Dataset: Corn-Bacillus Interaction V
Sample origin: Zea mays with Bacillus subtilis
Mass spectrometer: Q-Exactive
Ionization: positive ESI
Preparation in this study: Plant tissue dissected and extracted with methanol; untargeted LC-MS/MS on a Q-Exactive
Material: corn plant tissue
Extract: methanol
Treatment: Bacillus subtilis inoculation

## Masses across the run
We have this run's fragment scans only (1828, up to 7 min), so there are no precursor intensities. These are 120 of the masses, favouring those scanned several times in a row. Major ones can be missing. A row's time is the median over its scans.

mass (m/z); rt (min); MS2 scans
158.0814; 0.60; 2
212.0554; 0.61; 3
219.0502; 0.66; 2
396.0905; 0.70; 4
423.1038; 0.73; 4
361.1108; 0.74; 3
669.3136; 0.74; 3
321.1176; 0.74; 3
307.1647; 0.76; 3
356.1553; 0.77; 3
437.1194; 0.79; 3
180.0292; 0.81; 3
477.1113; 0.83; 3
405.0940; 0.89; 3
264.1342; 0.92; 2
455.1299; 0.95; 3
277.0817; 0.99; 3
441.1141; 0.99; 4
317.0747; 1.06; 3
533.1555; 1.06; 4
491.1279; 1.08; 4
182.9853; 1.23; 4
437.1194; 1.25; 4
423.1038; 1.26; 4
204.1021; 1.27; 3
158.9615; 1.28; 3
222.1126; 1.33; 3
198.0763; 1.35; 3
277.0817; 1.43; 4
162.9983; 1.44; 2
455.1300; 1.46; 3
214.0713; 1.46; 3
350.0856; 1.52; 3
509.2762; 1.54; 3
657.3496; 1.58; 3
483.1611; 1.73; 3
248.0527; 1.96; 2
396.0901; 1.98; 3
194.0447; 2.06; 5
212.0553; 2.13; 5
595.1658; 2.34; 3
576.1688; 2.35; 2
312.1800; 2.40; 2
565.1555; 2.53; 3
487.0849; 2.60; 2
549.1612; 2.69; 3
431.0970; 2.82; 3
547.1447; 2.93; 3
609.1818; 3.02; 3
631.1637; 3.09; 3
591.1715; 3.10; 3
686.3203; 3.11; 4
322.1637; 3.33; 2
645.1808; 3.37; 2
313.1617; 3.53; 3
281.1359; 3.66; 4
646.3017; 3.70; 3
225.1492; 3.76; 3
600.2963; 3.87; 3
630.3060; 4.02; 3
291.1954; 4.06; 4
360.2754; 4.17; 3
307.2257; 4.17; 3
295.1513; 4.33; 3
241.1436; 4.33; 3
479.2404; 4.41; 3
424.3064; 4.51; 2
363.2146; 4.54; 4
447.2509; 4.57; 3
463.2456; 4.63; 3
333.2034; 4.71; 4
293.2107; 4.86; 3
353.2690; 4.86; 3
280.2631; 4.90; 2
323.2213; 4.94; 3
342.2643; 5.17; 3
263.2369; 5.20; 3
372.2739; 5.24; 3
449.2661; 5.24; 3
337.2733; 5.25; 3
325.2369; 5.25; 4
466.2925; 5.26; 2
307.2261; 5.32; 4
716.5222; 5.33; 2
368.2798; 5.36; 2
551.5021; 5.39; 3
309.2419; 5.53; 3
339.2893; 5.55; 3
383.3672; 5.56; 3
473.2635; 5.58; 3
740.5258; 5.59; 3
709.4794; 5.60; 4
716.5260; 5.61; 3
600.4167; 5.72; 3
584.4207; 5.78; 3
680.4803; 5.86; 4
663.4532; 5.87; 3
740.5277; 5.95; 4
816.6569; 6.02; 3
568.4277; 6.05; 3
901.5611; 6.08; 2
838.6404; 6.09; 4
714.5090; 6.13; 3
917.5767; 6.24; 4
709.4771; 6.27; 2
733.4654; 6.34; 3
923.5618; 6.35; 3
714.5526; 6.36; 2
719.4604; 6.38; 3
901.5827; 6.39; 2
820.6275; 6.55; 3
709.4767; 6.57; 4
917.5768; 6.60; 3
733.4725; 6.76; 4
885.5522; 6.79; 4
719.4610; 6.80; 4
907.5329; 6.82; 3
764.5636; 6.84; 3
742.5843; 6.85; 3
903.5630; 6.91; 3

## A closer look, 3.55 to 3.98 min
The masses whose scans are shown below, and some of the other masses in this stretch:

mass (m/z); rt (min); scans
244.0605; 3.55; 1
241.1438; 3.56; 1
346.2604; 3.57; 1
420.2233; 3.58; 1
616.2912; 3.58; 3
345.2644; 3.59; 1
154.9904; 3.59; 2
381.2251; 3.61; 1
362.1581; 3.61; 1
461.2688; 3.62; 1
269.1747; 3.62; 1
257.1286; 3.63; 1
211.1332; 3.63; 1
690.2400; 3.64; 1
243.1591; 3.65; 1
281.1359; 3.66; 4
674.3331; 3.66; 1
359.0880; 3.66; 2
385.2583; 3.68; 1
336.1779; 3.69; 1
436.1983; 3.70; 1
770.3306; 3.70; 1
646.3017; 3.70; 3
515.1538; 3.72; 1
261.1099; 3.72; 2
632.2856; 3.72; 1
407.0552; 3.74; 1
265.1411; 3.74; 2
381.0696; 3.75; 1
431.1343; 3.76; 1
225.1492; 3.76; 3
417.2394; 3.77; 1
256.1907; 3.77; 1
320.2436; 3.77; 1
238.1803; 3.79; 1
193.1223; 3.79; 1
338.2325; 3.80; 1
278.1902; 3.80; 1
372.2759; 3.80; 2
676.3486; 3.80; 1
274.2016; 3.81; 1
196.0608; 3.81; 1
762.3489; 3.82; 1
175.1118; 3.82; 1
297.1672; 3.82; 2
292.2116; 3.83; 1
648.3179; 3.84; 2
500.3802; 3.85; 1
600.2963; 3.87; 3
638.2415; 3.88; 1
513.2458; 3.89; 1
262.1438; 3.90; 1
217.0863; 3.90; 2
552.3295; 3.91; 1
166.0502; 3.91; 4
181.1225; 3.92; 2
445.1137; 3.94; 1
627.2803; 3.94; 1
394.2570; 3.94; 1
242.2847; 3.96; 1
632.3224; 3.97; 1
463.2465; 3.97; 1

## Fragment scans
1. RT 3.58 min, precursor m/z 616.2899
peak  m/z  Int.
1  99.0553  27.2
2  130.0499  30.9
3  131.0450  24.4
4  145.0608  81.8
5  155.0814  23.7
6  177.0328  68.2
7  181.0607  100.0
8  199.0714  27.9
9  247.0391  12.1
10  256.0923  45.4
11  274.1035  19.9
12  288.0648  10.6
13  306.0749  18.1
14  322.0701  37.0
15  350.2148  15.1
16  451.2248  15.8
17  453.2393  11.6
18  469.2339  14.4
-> Fragments with one fitting formula: 145.0608 C5H9N2O3+, 130.0499 C5H8NO3+, 99.0553 C4H7N2O+.

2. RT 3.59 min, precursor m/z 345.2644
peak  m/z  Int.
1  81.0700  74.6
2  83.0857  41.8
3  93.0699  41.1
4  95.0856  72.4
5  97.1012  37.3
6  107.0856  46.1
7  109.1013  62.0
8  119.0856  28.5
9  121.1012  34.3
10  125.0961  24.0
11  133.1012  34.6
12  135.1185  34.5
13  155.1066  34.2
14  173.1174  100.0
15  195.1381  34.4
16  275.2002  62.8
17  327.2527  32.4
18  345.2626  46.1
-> Best ion formula, uncertain: C19H37O5+. (p = 0.72).
Fragment ions:
- 345.2626: C19H37O5+ precursor
- 327.2527: C19H35O4+ (H2O lost)
- 275.2002: C18H27O2+
- 173.1174: C9H17O3+
- 155.1066: C9H15O2+
- 133.1012: C10H13+
- 125.0961: C8H13O+
- 121.1012: C9H13+
- 119.0856: C9H11+
- 109.1013: C8H13+
- 107.0856: C8H11+
- 97.1012: C7H13+
- 95.0856: C7H11+
- 93.0699: C7H9+
- 83.0857: C6H11+
- 81.0700: C6H9+

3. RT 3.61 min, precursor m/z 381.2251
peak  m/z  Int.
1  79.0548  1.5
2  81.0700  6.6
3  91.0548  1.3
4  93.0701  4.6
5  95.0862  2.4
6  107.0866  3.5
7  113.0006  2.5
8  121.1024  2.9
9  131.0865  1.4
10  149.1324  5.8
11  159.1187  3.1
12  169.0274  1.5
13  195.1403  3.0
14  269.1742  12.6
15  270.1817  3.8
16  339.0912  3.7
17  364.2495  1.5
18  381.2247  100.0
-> Best ion formula, uncertain: C21H33O6+. This scan alone may not settle the call. (p = 0.57).
Fragment ions:
- 381.2247: C21H33O6+ precursor
- 269.1742: C15H25O4+
- 149.1324: C11H17+
- 131.0865: C10H11+
- 95.0862: C7H11+
- 93.0701: C7H9+
- 91.0548: C7H7+
- 81.0700: C6H9+
- 79.0548: C6H7+

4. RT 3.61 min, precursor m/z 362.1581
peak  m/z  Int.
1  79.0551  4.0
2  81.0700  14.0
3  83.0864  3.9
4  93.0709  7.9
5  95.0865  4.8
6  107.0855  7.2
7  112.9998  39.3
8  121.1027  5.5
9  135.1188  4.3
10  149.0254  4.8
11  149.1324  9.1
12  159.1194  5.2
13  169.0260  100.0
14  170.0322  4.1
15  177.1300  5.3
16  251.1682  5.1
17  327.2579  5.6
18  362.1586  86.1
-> Fragments with one fitting formula: 149.1324 C11H17+, 107.0855 C8H11+, 81.0700 C6H9+.

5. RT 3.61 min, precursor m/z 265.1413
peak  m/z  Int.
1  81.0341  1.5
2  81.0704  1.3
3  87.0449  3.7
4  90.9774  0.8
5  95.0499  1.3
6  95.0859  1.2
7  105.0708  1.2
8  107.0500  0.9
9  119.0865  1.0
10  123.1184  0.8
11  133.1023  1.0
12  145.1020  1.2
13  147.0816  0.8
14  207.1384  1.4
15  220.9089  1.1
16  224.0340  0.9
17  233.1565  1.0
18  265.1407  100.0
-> Likely formula C13H22O4 ([M+Na]+, ion C13H22NaO4+). Another ion of the same compound would help confirm this. (p = 0.89).
Fragment ions:
- 265.1407: C13H22NaO4+ precursor
- 207.1384: C13H19O2+
- 145.1020: C11H13+
- 119.0865: C9H11+
- 107.0500: C7H7O+
- 105.0708: C8H9+
- 95.0859: C7H11+
- 95.0499: C6H7O+
- 87.0449: C4H7O2+
- 81.0704: C6H9+
- 81.0341: C5H5O+

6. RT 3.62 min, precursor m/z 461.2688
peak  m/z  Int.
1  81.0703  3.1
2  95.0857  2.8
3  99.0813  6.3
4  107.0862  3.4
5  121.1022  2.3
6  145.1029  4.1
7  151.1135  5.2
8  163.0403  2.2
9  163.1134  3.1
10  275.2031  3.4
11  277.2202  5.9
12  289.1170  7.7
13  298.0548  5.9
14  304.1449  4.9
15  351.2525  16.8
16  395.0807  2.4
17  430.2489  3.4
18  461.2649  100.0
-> Fragments with one fitting formula: 107.0862 C8H11+, 95.0857 C7H11+, 81.0703 C6H9+.

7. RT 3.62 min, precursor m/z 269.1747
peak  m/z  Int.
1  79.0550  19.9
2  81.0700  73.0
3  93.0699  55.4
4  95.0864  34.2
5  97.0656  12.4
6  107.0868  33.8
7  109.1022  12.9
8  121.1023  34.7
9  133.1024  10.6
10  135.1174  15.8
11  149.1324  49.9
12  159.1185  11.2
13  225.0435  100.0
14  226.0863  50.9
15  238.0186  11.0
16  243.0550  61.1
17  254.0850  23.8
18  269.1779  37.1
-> Ion formula C15H25O4+; adduct and structure open.

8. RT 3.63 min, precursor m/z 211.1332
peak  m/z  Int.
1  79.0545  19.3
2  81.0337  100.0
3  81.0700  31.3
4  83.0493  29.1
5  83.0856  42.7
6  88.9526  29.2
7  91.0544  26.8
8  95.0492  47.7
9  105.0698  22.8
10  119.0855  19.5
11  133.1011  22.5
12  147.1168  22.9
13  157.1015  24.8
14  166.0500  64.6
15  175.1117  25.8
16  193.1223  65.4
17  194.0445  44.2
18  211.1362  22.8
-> [M+H]+ of C12H18O3; best candidate, uncertain: 2-furan-octanoic acid, O=C(O)CCCCCCCc1ccco1. (p = 0.52).
Ranked candidates for C12H18O3 [M+H]+:
- 2-furan-octanoic acid, O=C(O)CCCCCCCc1ccco1 0.52
- other 0.48
Fragment ions:
- 193.1223: C12H17O2+ (H2O lost)
- 175.1117: C12H15O+ (2 H2O lost)
- 157.1015: C12H13+ (3 H2O lost)
- 147.1168: C11H15+ (CH2O2 + H2O lost)
- 133.1011: C10H13+ (C2H6O3 lost)
- 119.0855: C9H11+ (C3H8O3 lost)
- 105.0698: C8H9+
- 95.0492: C6H7O+
- 91.0544: C7H7+
- 83.0856: C6H11+
- 83.0493: C5H7O+
- 81.0700: C6H9+
- 81.0337: C5H5O+
- 79.0545: C6H7+

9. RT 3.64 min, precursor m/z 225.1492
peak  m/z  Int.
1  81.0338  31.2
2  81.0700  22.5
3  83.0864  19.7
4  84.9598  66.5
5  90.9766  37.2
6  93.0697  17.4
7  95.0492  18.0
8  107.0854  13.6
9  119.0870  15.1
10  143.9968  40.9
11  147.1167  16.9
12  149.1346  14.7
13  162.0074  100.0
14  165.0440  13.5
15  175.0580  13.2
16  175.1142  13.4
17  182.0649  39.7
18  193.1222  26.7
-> Ion formula C13H21O3+; adduct and structure open. This scan alone may not settle the call. Much of the strong signal is not assigned to this ion.

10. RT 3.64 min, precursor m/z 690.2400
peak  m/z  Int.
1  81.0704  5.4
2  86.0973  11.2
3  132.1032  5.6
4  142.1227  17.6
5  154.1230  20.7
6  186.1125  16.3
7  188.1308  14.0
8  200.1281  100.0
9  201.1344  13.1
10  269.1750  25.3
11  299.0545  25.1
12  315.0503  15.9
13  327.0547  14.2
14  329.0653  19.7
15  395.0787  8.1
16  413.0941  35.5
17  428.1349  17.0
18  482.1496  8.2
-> Fragments with one fitting formula: 154.1230 C9H16NO+, 142.1227 C8H16NO+, 81.0704 C6H9+.

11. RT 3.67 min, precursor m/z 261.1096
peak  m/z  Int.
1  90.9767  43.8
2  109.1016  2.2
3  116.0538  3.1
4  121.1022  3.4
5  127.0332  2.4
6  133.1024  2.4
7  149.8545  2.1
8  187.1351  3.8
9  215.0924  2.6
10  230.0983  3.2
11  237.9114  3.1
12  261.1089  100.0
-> Reads as inorganic or metal-containing ion. (p = 0.80)

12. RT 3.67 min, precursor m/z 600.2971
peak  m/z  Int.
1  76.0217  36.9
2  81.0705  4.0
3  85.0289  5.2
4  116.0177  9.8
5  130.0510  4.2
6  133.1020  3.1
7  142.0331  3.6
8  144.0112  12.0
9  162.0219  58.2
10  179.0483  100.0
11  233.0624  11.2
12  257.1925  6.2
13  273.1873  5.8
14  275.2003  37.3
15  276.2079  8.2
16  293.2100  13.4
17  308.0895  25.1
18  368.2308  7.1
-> Best ion formula, uncertain: C28H46N3O9S+. (p = 0.64).
Fragment ions:
- 276.2079: C16H26N3O+
- 275.2003: C18H27O2+
- 273.1873: C15H29O2S+
- 257.1925: C15H29OS+
- 162.0219: C5H8NO3S+
- 144.0112: C5H6NO2S+
- 85.0289: C4H5O2+
- 81.0705: C6H9+
- 76.0217: C2H6NS+

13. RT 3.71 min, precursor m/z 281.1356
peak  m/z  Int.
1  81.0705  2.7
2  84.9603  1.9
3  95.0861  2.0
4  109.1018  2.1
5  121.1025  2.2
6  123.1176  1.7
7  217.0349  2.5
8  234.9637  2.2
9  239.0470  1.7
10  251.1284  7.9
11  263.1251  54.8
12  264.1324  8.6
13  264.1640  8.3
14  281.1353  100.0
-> Likely formula C13H22O5 ([M+Na]+, ion C13H22NaO5+). (p = 0.72).
Fragment ions:
- 281.1353: C13H22NaO5+ precursor
- 263.1251: C13H20NaO4+ (H2O lost)
- 81.0705: C6H9+

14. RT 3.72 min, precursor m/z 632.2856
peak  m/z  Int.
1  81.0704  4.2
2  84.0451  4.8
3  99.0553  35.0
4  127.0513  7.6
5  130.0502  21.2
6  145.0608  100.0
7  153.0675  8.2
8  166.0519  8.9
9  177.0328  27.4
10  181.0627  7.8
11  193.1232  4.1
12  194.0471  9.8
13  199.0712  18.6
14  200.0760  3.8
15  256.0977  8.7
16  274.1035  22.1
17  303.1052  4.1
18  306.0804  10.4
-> Best ion formula, uncertain: C37H38N5O5+. (p = 0.51).
Fragment ions:
- 256.0977: C15H14NO3+
- 199.0712: C8H11N2O4+
- 193.1232: C12H17O2+
- 145.0608: C5H9N2O3+
- 130.0502: C5H8NO3+
- 99.0553: C4H7N2O+
- 84.0451: C4H6NO+
- 81.0704: C6H9+

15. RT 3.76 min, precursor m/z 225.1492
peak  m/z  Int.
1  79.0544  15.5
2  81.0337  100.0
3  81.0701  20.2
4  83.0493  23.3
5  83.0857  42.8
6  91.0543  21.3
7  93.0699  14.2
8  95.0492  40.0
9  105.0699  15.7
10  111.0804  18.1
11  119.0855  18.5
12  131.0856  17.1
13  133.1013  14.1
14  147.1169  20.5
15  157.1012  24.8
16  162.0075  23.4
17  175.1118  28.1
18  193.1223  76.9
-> Likely formula C13H20O3 ([M+H]+, ion C13H21O3+). (p = 0.99).
Ranked candidates for C13H20O3 [M+H]+:
- methyl 8-(furan-2-yl)octanoate, COC(=O)CCCCCCCc1ccco1 0.35
- other 0.65
Fragment ions:
- 193.1223: C12H17O2+ (CH4O lost)
- 175.1118: C12H15O+
- 157.1012: C12H13+
- 147.1169: C11H15+ (C2H6O3 lost)
- 133.1013: C10H13+ (C3H8O3 lost)
- 131.0856: C10H11+
- 119.0855: C9H11+
- 111.0804: C7H11O+
- 105.0699: C8H9+
- 95.0492: C6H7O+
- 93.0699: C7H9+
- 91.0543: C7H7+
- 83.0857: C6H11+
- 83.0493: C5H7O+
- 81.0701: C6H9+
- 81.0337: C5H5O+
- 79.0544: C6H7+

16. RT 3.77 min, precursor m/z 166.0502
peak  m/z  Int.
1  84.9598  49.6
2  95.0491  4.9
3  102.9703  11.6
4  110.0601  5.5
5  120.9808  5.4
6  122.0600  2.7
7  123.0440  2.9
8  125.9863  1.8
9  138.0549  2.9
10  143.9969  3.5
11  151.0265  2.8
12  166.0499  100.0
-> Reads as calcium adduct ion (CaC2H12N3O3+). (p = 0.59)

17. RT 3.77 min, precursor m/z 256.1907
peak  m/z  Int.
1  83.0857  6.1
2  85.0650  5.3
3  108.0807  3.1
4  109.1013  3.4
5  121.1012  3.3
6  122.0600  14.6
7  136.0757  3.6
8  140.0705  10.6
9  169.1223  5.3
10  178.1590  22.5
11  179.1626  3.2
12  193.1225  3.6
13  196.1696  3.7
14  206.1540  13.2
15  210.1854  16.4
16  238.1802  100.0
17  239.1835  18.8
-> Likely formula C14H25NO3 ([M+H]+, ion C14H26NO3+). (p = 0.93).
Fragment ions:
- 238.1802: C14H24NO2+ (H2O lost)
- 210.1854: C13H24NO+ (CH2O2 lost)
- 206.1540: C13H20NO+
- 178.1590: C12H20N+ (C2H6O3 lost)
- 169.1223: C10H17O2+ (C4H9NO lost)
- 140.0705: C7H10NO2+
- 122.0600: C7H8NO+
- 85.0650: C5H9O+
- 83.0857: C6H11+

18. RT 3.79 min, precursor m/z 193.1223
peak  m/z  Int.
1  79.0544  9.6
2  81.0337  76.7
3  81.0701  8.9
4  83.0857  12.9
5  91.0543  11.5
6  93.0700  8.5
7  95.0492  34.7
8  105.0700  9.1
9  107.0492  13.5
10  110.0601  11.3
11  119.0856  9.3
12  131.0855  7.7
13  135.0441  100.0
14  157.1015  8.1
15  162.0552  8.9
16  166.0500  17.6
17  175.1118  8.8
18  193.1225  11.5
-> Ion formula C12H17O2+; adduct and structure open. May be an in-source fragment. (p = 0.98).
Fragment ions:
- 193.1225: C12H17O2+ precursor
- 175.1118: C12H15O+ (H2O lost)
- 157.1015: C12H13+ (2 H2O lost)
- 135.0441: C8H7O2+ (C4H10 lost)
- 131.0855: C10H11+ (C2H6O2 lost)
- 119.0856: C9H11+ (C3H6O2 lost)
- 107.0492: C7H7O+ (C5H10O lost)
- 105.0700: C8H9+ (C4H8O2 lost)
- 95.0492: C6H7O+ (C6H10O lost)
- 93.0700: C7H9+
- 91.0543: C7H7+
- 83.0857: C6H11+
- 81.0701: C6H9+
- 81.0337: C5H5O+
- 79.0544: C6H7+

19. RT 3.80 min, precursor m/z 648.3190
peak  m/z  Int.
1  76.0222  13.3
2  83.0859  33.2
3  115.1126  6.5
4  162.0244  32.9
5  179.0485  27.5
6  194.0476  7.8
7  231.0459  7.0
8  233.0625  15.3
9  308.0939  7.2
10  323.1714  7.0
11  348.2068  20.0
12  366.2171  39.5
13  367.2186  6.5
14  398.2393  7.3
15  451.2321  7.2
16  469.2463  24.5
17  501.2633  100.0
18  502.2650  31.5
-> Best ion formula, uncertain: C29H50N3O11S+. (p = 0.63).
Fragment ions:
- 501.2633: C24H41N2O7S+
- 469.2463: C21H41O9S+
- 398.2393: C17H36NO9+
- 348.2068: C22H26N3O+
- 323.1714: C14H27O8+
- 231.0459: C4H11N2O9+
- 194.0476: C6H12NO4S+
- 162.0244: C8H6N2S+•
- 115.1126: C7H15O+
- 83.0859: C6H11+
- 76.0222: C2H6NS+

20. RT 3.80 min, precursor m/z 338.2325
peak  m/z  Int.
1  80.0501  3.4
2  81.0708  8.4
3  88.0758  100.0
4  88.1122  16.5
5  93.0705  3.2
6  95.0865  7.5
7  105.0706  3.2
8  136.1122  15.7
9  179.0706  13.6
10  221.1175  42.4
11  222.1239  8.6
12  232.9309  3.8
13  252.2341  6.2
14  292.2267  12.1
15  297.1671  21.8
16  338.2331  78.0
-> Best ion formula, uncertain: C19H32NO4+. (p = 0.81).
Fragment ions:
- 338.2331: C19H32NO4+ precursor
- 292.2267: C18H30NO2+ (CH2O2 lost)
- 221.1175: C13H17O3+
- 179.0706: C10H11O3+
- 136.1122: C9H14N+
- 88.1122: C5H14N+
- 88.0758: C4H10NO+
- 81.0708: C6H9+

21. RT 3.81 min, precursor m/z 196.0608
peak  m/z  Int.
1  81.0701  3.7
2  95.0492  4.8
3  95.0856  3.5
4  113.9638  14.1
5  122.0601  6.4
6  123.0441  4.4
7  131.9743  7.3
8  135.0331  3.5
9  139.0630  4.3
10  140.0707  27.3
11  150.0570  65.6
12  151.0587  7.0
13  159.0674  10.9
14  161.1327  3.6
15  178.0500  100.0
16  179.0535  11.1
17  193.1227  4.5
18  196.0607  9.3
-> Likely formula C9H9NO4 ([M+H]+, ion C9H10NO4+). (p = 0.97).
Ranked candidates for C9H9NO4 [M+H]+:
- 2-Hydroxy-7-methoxy-2H-1,4-benzoxazin-3(4H)-one, COc1ccc2c(c1)OC(O)C(=O)N2 0.42
- other 0.58
Fragment ions:
- 196.0607: C9H10NO4+ precursor
- 178.0500: C9H8NO3+ (H2O lost)
- 140.0707: C7H10NO2+ (C2O2 lost)
- 123.0441: C7H7O2+ (C2H3NO2 lost)
- 122.0601: C7H8NO+ (C2H2O3 lost)
- 95.0492: C6H7O+

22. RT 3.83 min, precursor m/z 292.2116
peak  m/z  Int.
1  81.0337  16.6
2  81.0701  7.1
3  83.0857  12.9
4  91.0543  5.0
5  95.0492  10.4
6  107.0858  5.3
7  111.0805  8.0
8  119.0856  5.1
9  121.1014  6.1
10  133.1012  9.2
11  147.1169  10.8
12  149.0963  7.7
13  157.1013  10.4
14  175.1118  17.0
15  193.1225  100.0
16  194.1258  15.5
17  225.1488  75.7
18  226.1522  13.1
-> Ion formula C14H30NO5+; adduct and structure open. Another ion of the same compound would help confirm this. (p = 0.93).
Fragment ions:
- 225.1488: C13H21O3+
- 193.1225: C12H17O2+
- 175.1118: C12H15O+
- 157.1013: C12H13+
- 149.0963: C10H13O+
- 147.1169: C11H15+
- 133.1012: C10H13+
- 121.1014: C9H13+
- 119.0856: C9H11+
- 111.0805: C7H11O+
- 107.0858: C8H11+
- 95.0492: C6H7O+
- 91.0543: C7H7+
- 83.0857: C6H11+
- 81.0701: C6H9+
- 81.0337: C5H5O+

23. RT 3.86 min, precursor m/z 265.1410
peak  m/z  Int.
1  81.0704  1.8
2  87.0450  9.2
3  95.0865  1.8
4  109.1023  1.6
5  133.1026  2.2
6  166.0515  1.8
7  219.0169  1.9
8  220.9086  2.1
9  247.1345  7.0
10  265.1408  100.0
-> Best ion formula, uncertain: C13H22NaO4+. This scan alone may not settle the call.

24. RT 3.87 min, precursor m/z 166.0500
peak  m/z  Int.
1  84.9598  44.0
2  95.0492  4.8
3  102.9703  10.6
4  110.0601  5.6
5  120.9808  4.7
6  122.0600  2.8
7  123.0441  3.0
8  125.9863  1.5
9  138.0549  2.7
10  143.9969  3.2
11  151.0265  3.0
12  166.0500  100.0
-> Reads as calcium adduct ion (CaC2H12N3O3+). (p = 0.59)

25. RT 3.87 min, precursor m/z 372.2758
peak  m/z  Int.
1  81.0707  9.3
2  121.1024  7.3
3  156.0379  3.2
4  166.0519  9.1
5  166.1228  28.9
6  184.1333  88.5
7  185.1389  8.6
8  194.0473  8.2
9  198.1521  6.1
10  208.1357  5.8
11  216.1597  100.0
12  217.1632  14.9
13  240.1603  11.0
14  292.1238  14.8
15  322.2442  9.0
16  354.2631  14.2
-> Best ion formula, uncertain: C20H38NO5+. This scan alone may not settle the call. (p = 0.67).
Fragment ions:
- 354.2631: C20H36NO4+ (H2O lost)
- 240.1603: C13H22NO3+
- 216.1597: C11H22NO3+
- 184.1333: C10H18NO2+
- 166.1228: C10H16NO+
- 81.0707: C6H9+

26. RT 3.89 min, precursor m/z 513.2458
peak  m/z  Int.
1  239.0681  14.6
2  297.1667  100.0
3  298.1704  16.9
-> Candidate ion formulas, none certain: C27H38NaO8+, score 0.31.

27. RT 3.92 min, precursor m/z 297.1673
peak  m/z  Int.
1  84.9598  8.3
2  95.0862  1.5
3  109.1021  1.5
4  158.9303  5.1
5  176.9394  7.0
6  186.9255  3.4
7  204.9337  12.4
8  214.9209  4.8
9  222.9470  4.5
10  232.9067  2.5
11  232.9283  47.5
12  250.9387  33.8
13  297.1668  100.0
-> Reads as inorganic or metal-containing ion. (p = 0.80)

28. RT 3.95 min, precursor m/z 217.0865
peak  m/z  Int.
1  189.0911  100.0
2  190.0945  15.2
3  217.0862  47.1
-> Best ion formula, uncertain: C13H13O3+. (p = 0.63).
Fragment ions:
- 217.0862: C13H13O3+ precursor
- 189.0911: C12H13O2+ (CO lost)

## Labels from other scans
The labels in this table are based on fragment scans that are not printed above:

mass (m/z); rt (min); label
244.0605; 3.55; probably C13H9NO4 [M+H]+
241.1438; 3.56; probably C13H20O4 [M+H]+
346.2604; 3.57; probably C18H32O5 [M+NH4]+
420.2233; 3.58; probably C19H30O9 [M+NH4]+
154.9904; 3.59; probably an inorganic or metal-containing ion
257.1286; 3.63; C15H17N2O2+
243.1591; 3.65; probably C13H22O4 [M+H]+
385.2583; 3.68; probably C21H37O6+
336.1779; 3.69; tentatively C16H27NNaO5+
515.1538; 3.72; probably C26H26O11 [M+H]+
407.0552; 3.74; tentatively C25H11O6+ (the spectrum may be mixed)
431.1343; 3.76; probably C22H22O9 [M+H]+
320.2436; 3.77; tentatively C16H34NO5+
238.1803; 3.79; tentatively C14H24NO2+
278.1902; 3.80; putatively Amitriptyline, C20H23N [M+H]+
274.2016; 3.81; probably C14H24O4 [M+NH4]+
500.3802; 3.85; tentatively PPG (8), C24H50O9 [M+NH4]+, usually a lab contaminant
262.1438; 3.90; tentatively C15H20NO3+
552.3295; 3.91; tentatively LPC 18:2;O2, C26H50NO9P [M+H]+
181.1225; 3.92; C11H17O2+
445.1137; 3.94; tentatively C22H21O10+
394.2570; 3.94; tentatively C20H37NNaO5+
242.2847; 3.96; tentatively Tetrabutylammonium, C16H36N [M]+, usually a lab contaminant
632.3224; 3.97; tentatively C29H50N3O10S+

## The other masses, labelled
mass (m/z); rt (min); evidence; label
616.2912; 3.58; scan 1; not assigned
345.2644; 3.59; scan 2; tentatively C19H37O5+
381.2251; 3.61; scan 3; tentatively C21H33O6+
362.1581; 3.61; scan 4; not assigned
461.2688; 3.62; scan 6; not assigned
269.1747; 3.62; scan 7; probably C15H25O4+
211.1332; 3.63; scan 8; tentatively 2-furan-octanoic acid, C12H18O3 [M+H]+
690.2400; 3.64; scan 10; not assigned
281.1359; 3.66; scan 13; probably C13H22O5 [M+Na]+
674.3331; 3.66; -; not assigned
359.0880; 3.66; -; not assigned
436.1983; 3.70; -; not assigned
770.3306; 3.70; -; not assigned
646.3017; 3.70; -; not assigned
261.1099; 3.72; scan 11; probably an inorganic or metal-containing ion
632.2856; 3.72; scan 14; tentatively C37H38N5O5+
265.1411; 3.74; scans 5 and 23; probably C13H22O4 [M+Na]+
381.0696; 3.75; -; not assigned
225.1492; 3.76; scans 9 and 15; probably C13H20O3 [M+H]+
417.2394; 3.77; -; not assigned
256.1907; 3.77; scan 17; probably C14H25NO3 [M+H]+
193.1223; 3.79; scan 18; C12H17O2+
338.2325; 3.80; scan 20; tentatively C19H32NO4+
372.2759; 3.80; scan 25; tentatively C20H38NO5+
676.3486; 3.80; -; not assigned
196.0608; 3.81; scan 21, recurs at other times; probably C9H9NO4 [M+H]+ (perhaps background, or a peak's tail)
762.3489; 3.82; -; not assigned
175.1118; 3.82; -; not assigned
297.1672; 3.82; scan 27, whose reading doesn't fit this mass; not assigned
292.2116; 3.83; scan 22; probably C14H30NO5+
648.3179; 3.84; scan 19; tentatively C29H50N3O11S+
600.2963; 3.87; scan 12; tentatively C28H46N3O9S+
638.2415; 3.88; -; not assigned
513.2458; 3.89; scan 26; not assigned
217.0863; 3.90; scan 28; tentatively C13H13O3+
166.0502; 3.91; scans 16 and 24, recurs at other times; probably a calcium adduct ion (perhaps background, or a peak's tail)
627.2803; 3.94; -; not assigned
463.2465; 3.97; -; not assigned